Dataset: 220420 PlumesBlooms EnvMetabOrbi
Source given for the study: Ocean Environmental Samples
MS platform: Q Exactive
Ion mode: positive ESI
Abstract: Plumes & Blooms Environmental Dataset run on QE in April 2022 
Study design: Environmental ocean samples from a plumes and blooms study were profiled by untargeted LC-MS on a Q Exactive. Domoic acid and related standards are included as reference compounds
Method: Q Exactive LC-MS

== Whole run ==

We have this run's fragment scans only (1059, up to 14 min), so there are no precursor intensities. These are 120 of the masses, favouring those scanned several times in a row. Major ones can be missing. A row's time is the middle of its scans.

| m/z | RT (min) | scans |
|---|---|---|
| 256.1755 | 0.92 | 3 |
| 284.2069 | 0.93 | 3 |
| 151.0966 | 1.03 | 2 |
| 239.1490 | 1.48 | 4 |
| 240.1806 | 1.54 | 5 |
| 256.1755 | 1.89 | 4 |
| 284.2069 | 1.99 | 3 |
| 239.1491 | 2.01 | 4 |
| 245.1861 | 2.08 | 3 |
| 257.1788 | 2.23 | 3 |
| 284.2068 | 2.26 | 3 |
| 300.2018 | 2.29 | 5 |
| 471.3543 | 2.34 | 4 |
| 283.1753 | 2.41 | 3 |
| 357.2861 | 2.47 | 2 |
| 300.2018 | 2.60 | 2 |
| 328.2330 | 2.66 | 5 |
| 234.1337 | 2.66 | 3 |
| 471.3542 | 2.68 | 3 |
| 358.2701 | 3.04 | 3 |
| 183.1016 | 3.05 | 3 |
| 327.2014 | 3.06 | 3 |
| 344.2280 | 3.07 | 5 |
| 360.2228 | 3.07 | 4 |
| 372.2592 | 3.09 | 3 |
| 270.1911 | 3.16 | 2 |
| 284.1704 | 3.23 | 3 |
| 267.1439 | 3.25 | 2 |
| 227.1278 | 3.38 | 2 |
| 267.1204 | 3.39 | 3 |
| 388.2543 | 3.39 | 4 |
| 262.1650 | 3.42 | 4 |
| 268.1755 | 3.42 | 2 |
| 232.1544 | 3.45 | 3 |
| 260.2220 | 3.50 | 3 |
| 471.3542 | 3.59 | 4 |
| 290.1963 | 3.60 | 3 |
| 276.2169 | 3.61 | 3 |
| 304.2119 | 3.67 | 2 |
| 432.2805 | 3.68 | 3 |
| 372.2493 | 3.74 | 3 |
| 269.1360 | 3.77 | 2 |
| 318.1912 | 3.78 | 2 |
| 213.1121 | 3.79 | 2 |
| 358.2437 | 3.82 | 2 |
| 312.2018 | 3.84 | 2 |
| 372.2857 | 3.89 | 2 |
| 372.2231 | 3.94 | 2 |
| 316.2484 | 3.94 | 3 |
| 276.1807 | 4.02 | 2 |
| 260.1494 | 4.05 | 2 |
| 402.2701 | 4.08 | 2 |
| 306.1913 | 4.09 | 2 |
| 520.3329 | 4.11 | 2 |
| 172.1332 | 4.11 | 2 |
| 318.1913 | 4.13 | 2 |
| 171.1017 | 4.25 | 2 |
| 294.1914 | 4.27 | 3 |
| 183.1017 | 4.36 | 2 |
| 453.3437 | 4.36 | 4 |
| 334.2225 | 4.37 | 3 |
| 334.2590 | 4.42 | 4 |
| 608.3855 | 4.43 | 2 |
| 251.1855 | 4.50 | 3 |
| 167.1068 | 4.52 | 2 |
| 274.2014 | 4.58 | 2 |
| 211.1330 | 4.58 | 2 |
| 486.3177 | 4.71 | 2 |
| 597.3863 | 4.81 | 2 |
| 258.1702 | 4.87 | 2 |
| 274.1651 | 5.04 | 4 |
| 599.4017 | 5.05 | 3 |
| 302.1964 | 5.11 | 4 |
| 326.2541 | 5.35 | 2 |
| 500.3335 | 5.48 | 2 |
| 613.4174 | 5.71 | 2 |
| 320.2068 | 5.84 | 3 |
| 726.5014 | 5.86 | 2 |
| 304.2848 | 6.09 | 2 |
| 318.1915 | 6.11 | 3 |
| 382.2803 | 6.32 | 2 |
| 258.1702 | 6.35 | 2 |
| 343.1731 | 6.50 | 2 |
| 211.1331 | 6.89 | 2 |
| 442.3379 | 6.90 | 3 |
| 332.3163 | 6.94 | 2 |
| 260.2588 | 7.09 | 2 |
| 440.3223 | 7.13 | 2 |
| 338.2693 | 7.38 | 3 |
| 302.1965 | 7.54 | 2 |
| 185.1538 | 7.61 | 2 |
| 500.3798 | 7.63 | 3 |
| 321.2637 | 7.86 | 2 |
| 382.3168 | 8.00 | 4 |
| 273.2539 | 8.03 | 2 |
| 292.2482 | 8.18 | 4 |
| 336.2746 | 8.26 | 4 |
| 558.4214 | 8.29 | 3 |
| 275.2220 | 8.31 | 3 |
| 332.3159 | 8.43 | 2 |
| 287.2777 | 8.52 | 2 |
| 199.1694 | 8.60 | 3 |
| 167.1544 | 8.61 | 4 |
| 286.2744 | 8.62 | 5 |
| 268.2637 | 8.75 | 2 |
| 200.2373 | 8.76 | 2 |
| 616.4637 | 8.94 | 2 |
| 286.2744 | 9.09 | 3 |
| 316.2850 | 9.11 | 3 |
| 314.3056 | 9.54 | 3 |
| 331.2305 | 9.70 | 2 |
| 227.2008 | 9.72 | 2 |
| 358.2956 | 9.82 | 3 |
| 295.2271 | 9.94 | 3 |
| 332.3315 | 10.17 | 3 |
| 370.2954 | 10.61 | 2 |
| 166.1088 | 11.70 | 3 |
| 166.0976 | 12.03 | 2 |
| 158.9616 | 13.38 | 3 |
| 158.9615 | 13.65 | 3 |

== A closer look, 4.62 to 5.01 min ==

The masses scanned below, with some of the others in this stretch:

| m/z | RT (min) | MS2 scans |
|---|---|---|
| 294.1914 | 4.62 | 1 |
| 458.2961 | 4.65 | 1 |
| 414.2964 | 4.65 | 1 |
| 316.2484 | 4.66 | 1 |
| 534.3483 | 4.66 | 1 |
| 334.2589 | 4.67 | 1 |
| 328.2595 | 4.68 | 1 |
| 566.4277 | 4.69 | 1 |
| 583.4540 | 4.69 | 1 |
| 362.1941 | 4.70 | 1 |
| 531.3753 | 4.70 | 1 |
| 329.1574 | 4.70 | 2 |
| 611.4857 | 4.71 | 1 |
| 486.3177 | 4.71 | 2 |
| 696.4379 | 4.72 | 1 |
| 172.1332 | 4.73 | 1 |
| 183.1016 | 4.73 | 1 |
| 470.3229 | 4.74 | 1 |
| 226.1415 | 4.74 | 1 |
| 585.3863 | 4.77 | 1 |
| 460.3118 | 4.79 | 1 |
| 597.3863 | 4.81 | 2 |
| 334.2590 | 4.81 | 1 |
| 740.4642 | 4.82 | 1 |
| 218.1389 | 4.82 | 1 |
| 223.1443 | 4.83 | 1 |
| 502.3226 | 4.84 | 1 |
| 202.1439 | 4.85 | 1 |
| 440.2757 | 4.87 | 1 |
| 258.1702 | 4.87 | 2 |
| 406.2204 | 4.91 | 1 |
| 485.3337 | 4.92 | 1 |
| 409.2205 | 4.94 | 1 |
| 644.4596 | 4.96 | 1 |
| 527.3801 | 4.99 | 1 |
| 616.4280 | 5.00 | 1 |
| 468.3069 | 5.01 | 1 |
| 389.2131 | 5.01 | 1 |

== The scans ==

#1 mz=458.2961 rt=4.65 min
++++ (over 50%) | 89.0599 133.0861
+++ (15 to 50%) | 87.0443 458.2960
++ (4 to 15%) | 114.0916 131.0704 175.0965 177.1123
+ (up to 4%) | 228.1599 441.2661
The ion is C20H44NO10+. Likely class: Organooxygen compounds.
Peaks: 87.0443 C4H7O2+ | 89.0599 C4H9O2+ | 131.0704 C6H11O3+ | 133.0861 C6H13O3+ | 175.0965 C8H15O4+ | 177.1123 C8H17O4+ | 458.2960 precursor

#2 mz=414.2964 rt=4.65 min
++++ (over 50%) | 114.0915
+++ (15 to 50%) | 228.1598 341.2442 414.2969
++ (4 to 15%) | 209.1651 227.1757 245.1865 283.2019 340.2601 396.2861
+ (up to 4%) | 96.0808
C21H40N3O5+; most likely C21H39N3O5 as [M+H]+. No structure assigned. Likely class: Fatty Acyls.
Peaks: 114.0915 C6H12NO+ | 209.1651 C12H21N2O+ | 227.1757 C12H23N2O2+ | 228.1598 C12H22NO3+ | 245.1865 C12H25N2O3+ | 283.2019 C15H27N2O3+ | 340.2601 C18H34N3O3+ | 341.2442 C18H33N2O4+ | 396.2861 C21H38N3O4+ | 414.2969 precursor
Structure candidates for C21H39N3O5 [M+H]+, most likely first: CCC(=O)NCCCCCC(=O)NCCCCCC(=O)NCCCCCC(=O)O (in silico) (0.19) | none of these (0.81)

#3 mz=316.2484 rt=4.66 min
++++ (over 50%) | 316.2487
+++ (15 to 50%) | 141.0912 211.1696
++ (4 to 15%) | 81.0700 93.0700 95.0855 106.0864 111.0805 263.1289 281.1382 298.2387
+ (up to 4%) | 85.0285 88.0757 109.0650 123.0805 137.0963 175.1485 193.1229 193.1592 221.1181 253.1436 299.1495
The ion is C17H34NO4+.
Peaks: 81.0700 C6H9+ | 85.0285 C4H5O2+ | 88.0757 C4H10NO+ | 93.0700 C7H9+ | 95.0855 C7H11+ | 106.0864 C4H12NO2+ | 109.0650 C7H9O+ | 111.0805 C7H11O+ | 123.0805 C8H11O+ | 137.0963 C9H13O+ | 141.0912 C8H13O2+ | 211.1696 C13H23O2+ | 298.2387 C17H32NO3+ | 316.2487 precursor

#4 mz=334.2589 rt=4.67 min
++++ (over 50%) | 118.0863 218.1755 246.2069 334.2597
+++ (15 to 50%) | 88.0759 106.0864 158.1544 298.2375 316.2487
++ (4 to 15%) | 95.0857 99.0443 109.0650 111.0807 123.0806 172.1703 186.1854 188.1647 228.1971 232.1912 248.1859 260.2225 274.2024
The ion is C17H36NO5+.
Peaks: 88.0759 C4H10NO+ | 95.0857 C7H11+ | 99.0443 C5H7O2+ | 106.0864 C4H12NO2+ | 109.0650 C7H9O+ | 111.0807 C7H11O+ | 118.0863 C5H12NO2+ | 123.0806 C8H11O+ | 158.1544 C9H20NO+ | 172.1703 C10H22NO+ | 186.1854 C11H24NO+ | 188.1647 C10H22NO2+ | 218.1755 C11H24NO3+ | 228.1971 C13H26NO2+ | 232.1912 C12H26NO3+ | 246.2069 C13H28NO3+ | 248.1859 C12H26NO4+ | 260.2225 C14H30NO3+ | 274.2024 C14H28NO4+ | 298.2375 C17H32NO3+ | 316.2487 C17H34NO4+ | 334.2597 precursor

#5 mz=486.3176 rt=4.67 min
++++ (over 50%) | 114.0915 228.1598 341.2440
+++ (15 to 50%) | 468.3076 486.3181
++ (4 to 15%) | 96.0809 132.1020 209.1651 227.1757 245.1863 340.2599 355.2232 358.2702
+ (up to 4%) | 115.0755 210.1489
[M+H]+ of C24H43N3O7, probably O=C(O)CCCCCNC(=O)CCCCCNC(=O)CCCCCNC(=O)CCCCC(=O)O. Likely class: Carboxylic acids and derivatives.
Peaks: 96.0809 C6H10N+ | 114.0915 C6H12NO+ | 132.1020 C6H14NO2+ from *NCCCCCC(=O)O | 209.1651 C12H21N2O+ | 227.1757 C12H23N2O2+ | 228.1598 C12H22NO3+ from *CCCCCC(=O)NCCCCCC(=O)O | 245.1863 C12H25N2O3+ from *NCCCCCC(=O)NCCCCCC(=O)O | 340.2599 C18H34N3O3+ | 341.2440 C18H33N2O4+ from *CCCCCC(=O)NCCCCCC(=O)NCCCCCC(=O)O | 355.2232 C18H31N2O5+ from *C(=O)CCCCCNC(=O)CCCCCNC(=O)CCCCC(=O)O | 358.2702 C18H36N3O4+ from *NCCCCCC(=O)NCCCCCC(=O)NCCCCCC(=O)O | 468.3076 C24H42N3O6+ | 486.3181 precursor
Structure candidates for C24H43N3O7 [M+H]+, most likely first: O=C(O)CCCCCNC(=O)CCCCCNC(=O)CCCCCNC(=O)CCCCC(=O)O (0.72) | none of these (0.28)

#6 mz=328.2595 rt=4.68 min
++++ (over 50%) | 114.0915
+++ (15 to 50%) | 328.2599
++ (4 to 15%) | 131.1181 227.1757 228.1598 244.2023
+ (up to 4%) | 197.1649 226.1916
C17H34N3O3+; most likely C17H33N3O3 as [M+H]+. No structure assigned. Likely class: Fatty Acyls.
Peaks: 114.0915 C6H12NO+ | 131.1181 C6H15N2O+ | 227.1757 C12H23N2O2+ | 228.1598 C12H22NO3+ | 244.2023 C12H26N3O2+ | 328.2599 precursor
Structure candidates for C17H33N3O3 [M+H]+, most likely first: CCCCC(=O)NCCCCCC(=O)NCCCCCC(N)=O (in silico) (0.15) | none of these (0.85)

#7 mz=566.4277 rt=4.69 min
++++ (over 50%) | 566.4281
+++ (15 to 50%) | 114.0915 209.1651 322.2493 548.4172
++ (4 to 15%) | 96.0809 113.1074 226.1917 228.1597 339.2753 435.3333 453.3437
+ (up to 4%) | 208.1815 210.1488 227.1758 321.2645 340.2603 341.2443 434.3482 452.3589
Tentatively O=C1CCCCCNC(=O)CCCCCNC(=O)CCCCCNC(=O)CCCCCNC(=O)CCCCCN1 (C30H55N5O5, [M+H]+).
Peaks: 96.0809 C6H10N+ | 113.1074 C6H13N2+ | 114.0915 C6H12NO+ | 208.1815 C12H22N3+ | 209.1651 C12H21N2O+ | 226.1917 C12H24N3O+ | 227.1758 C12H23N2O2+ | 228.1597 C12H22NO3+ | 322.2493 C18H32N3O2+ | 339.2753 C18H35N4O2+ | 340.2603 C18H34N3O3+ | 341.2443 C18H33N2O4+ | 435.3333 C24H43N4O3+ | 452.3589 C24H46N5O3+ | 453.3437 C24H45N4O4+ | 548.4172 C30H54N5O4+ | 566.4281 precursor
Structure candidates for C30H55N5O5 [M+H]+, most likely first: O=C1CCCCCNC(=O)CCCCCNC(=O)CCCCCNC(=O)CCCCCNC(=O)CCCCCN1 (0.58) | none of these (0.42)

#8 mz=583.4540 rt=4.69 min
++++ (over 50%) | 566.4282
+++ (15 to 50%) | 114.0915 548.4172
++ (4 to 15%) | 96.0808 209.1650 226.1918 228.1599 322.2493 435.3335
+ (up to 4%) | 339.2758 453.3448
Elutes with scan 7, and the two masses fit one molecule, C30H55N5O5, as [M+H]+ there and [M+NH4]+ here. The ion is then C30H59N6O5+.
Peaks: 96.0808 C6H10N+ | 114.0915 C6H12NO+ | 209.1650 C12H21N2O+ | 226.1918 C12H24N3O+ | 228.1599 C12H22NO3+ | 322.2493 C18H32N3O2+ | 435.3335 C24H43N4O3+ | 548.4172 C30H54N5O4+ | 566.4282 C30H56N5O5+
Structure candidates for C30H55N5O5 [M+NH4]+, most likely first: O=C1CCCCCNC(=O)CCCCCNC(=O)CCCCCNC(=O)CCCCCNC(=O)CCCCCN1 (0.49) | none of these (0.51)

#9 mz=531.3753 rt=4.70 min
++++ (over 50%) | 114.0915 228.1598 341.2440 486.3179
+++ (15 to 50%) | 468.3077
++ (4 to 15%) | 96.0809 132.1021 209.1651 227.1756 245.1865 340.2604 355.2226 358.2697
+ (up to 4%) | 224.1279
Losses from the precursor: C2H7N to 486.3179. Low-mass fragments fit 114.0915 C6H12NO+, 96.0809 C6H10N+. Tentative formulas, best first: C26H51N4O7+, score 0.44.

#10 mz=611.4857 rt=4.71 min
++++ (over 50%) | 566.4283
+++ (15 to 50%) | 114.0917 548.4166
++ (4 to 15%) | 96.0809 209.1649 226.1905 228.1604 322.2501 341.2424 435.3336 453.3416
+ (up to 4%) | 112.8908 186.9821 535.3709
Losses from the precursor: C2H7N to 566.4283. Low-mass fragments fit 114.0917 C6H12NO+.

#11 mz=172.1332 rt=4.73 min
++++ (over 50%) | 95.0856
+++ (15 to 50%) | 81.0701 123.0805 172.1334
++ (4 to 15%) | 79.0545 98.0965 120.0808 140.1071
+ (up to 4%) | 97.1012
The ion is C9H18NO2+.
Peaks: 79.0545 C6H7+ | 81.0701 C6H9+ | 95.0856 C7H11+ | 98.0965 C6H12N+ | 120.0808 C8H10N+ | 123.0805 C8H11O+ | 140.1071 C8H14NO+ | 172.1334 precursor

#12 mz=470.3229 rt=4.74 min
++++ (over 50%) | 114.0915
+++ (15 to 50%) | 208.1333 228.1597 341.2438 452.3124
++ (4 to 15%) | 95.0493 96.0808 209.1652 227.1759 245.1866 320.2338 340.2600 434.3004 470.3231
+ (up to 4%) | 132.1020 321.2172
Tentative composition C24H44N3O6+.
Peaks: 95.0493 C6H7O+ | 96.0808 C6H10N+ | 114.0915 C6H12NO+ | 208.1333 C12H18NO2+ | 209.1652 C12H21N2O+ | 227.1759 C12H23N2O2+ | 228.1597 C12H22NO3+ | 245.1866 C12H25N2O3+ | 320.2338 C18H30N3O2+ | 340.2600 C18H34N3O3+ | 341.2438 C18H33N2O4+ | 434.3004 C24H40N3O4+ | 452.3124 C24H42N3O5+ | 470.3231 precursor

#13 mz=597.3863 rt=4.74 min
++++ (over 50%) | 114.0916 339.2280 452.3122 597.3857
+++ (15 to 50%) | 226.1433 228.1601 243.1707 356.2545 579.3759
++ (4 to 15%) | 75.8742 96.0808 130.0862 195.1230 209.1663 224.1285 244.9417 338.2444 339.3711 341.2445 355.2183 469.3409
C30H53N4O8+ fits the precursor's mass; [M+H]+ of C30H52N4O8. Structure not assigned.
Peaks: 96.0808 C6H10N+ | 114.0916 C6H12NO+ | 130.0862 C6H12NO2+ | 195.1230 C8H19O5+ | 224.1285 C12H18NO3+ | 226.1433 C12H20NO3+ | 228.1601 C12H22NO3+ | 243.1707 C12H23N2O3+ | 338.2444 C18H32N3O3+ | 339.2280 C18H31N2O4+ | 341.2445 C18H33N2O4+ | 355.2183 C13H31N4O7+ | 356.2545 C18H34N3O4+ | 452.3122 C24H42N3O5+ | 579.3759 C30H51N4O7+ | 597.3857 precursor

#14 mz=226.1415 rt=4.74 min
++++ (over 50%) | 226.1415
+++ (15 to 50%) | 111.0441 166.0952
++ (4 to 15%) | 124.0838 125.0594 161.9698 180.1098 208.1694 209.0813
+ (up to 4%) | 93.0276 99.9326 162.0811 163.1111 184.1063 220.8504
Low-mass fragments fit 125.0594 C7H9O2+.

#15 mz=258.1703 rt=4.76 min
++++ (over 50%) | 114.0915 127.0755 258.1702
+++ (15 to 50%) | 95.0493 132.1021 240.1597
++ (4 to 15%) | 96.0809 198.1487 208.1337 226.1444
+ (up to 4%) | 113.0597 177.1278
C13H24NO4+; most likely C13H23NO4 as [M+H]+. No structure assigned. Likely class: Fatty Acyls.
Peaks: 95.0493 C6H7O+ | 96.0809 C6H10N+ | 114.0915 C6H12NO+ | 127.0755 C7H11O2+ | 132.1021 C6H14NO2+ | 198.1487 C11H20NO2+ | 208.1337 C12H18NO2+ | 226.1444 C12H20NO3+ | 240.1597 C13H22NO3+ | 258.1702 precursor

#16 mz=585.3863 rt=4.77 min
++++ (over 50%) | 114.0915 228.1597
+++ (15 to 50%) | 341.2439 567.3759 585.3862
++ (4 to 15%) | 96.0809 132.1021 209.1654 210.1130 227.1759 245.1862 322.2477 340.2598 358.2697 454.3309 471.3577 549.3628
C29H53N4O8+; most likely C29H52N4O8 as [M+H]+. No structure assigned.
Peaks: 96.0809 C6H10N+ | 114.0915 C6H12NO+ | 132.1021 C6H14NO2+ | 209.1654 C12H21N2O+ | 210.1130 C11H16NO3+ | 227.1759 C12H23N2O2+ | 228.1597 C12H22NO3+ | 245.1862 C12H25N2O3+ | 340.2598 C18H34N3O3+ | 341.2439 C18H33N2O4+ | 358.2697 C18H36N3O4+ | 567.3759 C29H51N4O7+ | 585.3862 precursor

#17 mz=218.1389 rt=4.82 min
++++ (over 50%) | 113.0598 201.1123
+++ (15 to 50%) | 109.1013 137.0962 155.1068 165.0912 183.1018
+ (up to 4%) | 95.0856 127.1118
The ion is C10H20NO4+.
Peaks: 109.1013 C8H13+ | 113.0598 C6H9O2+ | 137.0962 C9H13O+ | 155.1068 C9H15O2+ | 165.0912 C10H13O2+ | 183.1018 C10H15O3+ | 201.1123 C10H17O4+

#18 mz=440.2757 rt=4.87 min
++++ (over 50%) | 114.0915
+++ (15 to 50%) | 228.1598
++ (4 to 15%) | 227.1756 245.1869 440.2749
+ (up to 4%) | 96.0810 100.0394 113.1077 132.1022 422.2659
The ion is best explained as C22H38N3O6+.
Peaks: 114.0915 C6H12NO+ | 227.1756 C12H23N2O2+ | 228.1598 C12H22NO3+ | 245.1869 C12H25N2O3+ | 440.2749 precursor

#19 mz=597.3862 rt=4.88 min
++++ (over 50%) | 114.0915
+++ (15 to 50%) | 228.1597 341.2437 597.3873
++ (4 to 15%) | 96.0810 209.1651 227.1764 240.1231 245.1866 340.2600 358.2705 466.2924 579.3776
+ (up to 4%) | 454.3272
C30H53N4O8+ fits the precursor's mass; [M+H]+ of C30H52N4O8. Structure not assigned.
Peaks: 96.0810 C6H10N+ | 114.0915 C6H12NO+ | 209.1651 C12H21N2O+ | 227.1764 C12H23N2O2+ | 228.1597 C12H22NO3+ | 240.1231 C12H18NO4+ | 245.1866 C12H25N2O3+ | 340.2600 C18H34N3O3+ | 341.2437 C18H33N2O4+ | 358.2705 C18H36N3O4+ | 466.2924 C24H40N3O6+ | 579.3776 C30H51N4O7+ | 597.3873 precursor

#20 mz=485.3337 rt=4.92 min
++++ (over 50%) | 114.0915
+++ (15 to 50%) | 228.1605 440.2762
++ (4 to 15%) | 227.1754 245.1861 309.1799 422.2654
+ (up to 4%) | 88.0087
Losses from the precursor: C2H7N to 440.2762. Low-mass fragments fit 114.0915 C6H12NO+. Tentative formulas, best first: C24H45N4O6+, score 0.30.

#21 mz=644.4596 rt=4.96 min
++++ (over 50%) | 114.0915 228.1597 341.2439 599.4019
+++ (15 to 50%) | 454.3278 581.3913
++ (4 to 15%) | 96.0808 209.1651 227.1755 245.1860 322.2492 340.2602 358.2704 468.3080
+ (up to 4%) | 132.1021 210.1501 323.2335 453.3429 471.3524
Tentative composition C32H62N5O8+.
Peaks: 96.0808 C6H10N+ | 114.0915 C6H12NO+ | 209.1651 C12H21N2O+ | 227.1755 C12H23N2O2+ | 228.1597 C12H22NO3+ | 245.1860 C12H25N2O3+ | 322.2492 C18H32N3O2+ | 340.2602 C18H34N3O3+ | 341.2439 C18H33N2O4+ | 358.2704 C18H36N3O4+ | 454.3278 C24H44N3O5+ | 468.3080 C24H42N3O6+ | 581.3913 C30H53N4O7+ | 599.4019 C30H55N4O8+

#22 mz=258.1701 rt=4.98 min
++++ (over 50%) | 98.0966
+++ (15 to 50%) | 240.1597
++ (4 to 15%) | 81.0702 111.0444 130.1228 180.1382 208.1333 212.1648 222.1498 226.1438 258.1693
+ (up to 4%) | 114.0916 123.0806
C13H24NO4+; most likely C13H23NO4 as [M+H]+. No structure assigned.
Peaks: 81.0702 C6H9+ | 98.0966 C6H12N+ | 111.0444 C6H7O2+ | 130.1228 C7H16NO+ | 180.1382 C11H18NO+ | 208.1333 C12H18NO2+ | 212.1648 C12H22NO2+ | 222.1498 C13H20NO2+ | 226.1438 C12H20NO3+ | 240.1597 C13H22NO3+ | 258.1693 precursor
Structure candidates for C13H23NO4 [M+H]+, most likely first: 6-[[(1S,2S)-2-methoxycyclohexyl]amino]-6-oxohexanoic acid, COC1CCCCC1NC(=O)CCCCC(=O)O (0.39) | COC1CC(NC(=O)CCCCC(=O)O)C1(C)C (0.07) | none of these (0.54)

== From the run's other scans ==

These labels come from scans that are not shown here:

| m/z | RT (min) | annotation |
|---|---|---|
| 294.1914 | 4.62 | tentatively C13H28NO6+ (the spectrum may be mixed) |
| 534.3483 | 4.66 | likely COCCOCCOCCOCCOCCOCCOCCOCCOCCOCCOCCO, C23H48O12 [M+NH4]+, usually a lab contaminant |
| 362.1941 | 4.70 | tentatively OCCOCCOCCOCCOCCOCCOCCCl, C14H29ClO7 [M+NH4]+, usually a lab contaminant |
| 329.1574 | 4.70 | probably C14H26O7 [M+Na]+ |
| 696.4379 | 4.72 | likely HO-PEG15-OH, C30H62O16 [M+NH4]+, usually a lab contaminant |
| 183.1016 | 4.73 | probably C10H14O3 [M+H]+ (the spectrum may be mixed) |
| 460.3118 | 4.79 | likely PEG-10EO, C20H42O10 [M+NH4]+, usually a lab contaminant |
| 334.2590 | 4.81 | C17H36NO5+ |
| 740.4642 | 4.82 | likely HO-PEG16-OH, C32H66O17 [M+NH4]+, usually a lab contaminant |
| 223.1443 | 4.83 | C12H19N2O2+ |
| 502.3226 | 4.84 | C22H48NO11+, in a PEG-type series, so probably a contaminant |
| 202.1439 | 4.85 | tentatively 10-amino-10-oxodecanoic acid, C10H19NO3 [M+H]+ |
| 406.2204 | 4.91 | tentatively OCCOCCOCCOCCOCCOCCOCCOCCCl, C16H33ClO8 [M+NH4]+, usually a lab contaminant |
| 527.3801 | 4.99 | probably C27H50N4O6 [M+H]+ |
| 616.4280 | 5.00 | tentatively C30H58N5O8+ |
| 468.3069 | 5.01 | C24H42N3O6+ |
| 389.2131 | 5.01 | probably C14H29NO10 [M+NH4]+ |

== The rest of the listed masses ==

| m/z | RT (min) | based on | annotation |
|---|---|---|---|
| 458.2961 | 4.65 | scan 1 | C20H44NO10+, in a PEG-type series, so probably a contaminant |
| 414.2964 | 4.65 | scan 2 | probably C21H39N3O5 [M+H]+ |
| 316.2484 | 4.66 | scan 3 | C17H34NO4+ |
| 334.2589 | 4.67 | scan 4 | C17H36NO5+ |
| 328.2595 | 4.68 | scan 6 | probably C17H33N3O3 [M+H]+ |
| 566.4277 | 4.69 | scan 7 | tentatively O=C1CCCCCNC(=O)CCCCCNC(=O)CCCCCNC(=O)CCCCCNC(=O)CCCCCN1, C30H55N5O5 [M+H]+, usually a lab contaminant |
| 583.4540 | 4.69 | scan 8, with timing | probably [M+NH4]+ of the molecule that gives 566.4277 (C30H55N5O5), usually a lab contaminant |
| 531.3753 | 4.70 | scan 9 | not assigned |
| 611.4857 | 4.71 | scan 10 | not assigned |
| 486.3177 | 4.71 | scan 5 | likely O=C(O)CCCCCNC(=O)CCCCCNC(=O)CCCCCNC(=O)CCCCC(=O)O, C24H43N3O7 [M+H]+, usually a lab contaminant |
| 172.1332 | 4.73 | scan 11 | C9H18NO2+ |
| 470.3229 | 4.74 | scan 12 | tentatively C24H44N3O6+ |
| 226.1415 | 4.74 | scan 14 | not assigned |
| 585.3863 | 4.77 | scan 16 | probably C29H52N4O8 [M+H]+ |
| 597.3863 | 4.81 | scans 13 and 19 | probably C30H52N4O8 [M+H]+ |
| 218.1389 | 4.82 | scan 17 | C10H20NO4+ |
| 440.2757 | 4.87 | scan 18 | C22H38N3O6+ |
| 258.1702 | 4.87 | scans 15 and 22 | probably C13H23NO4 [M+H]+ |
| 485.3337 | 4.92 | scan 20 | not assigned |
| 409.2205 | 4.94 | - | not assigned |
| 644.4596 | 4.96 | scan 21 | tentatively C32H62N5O8+ |

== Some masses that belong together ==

- At 4.69 min, 2 masses probably come from one molecule, tentatively O=C1CCCCCNC(=O)CCCCCNC(=O)CCCCCNC(=O)CCCCCNC(=O)CCCCCN1 (C30H55N5O5), usually a lab contaminant: 566.4277 [M+H]+ and 583.4540 [M+NH4]+.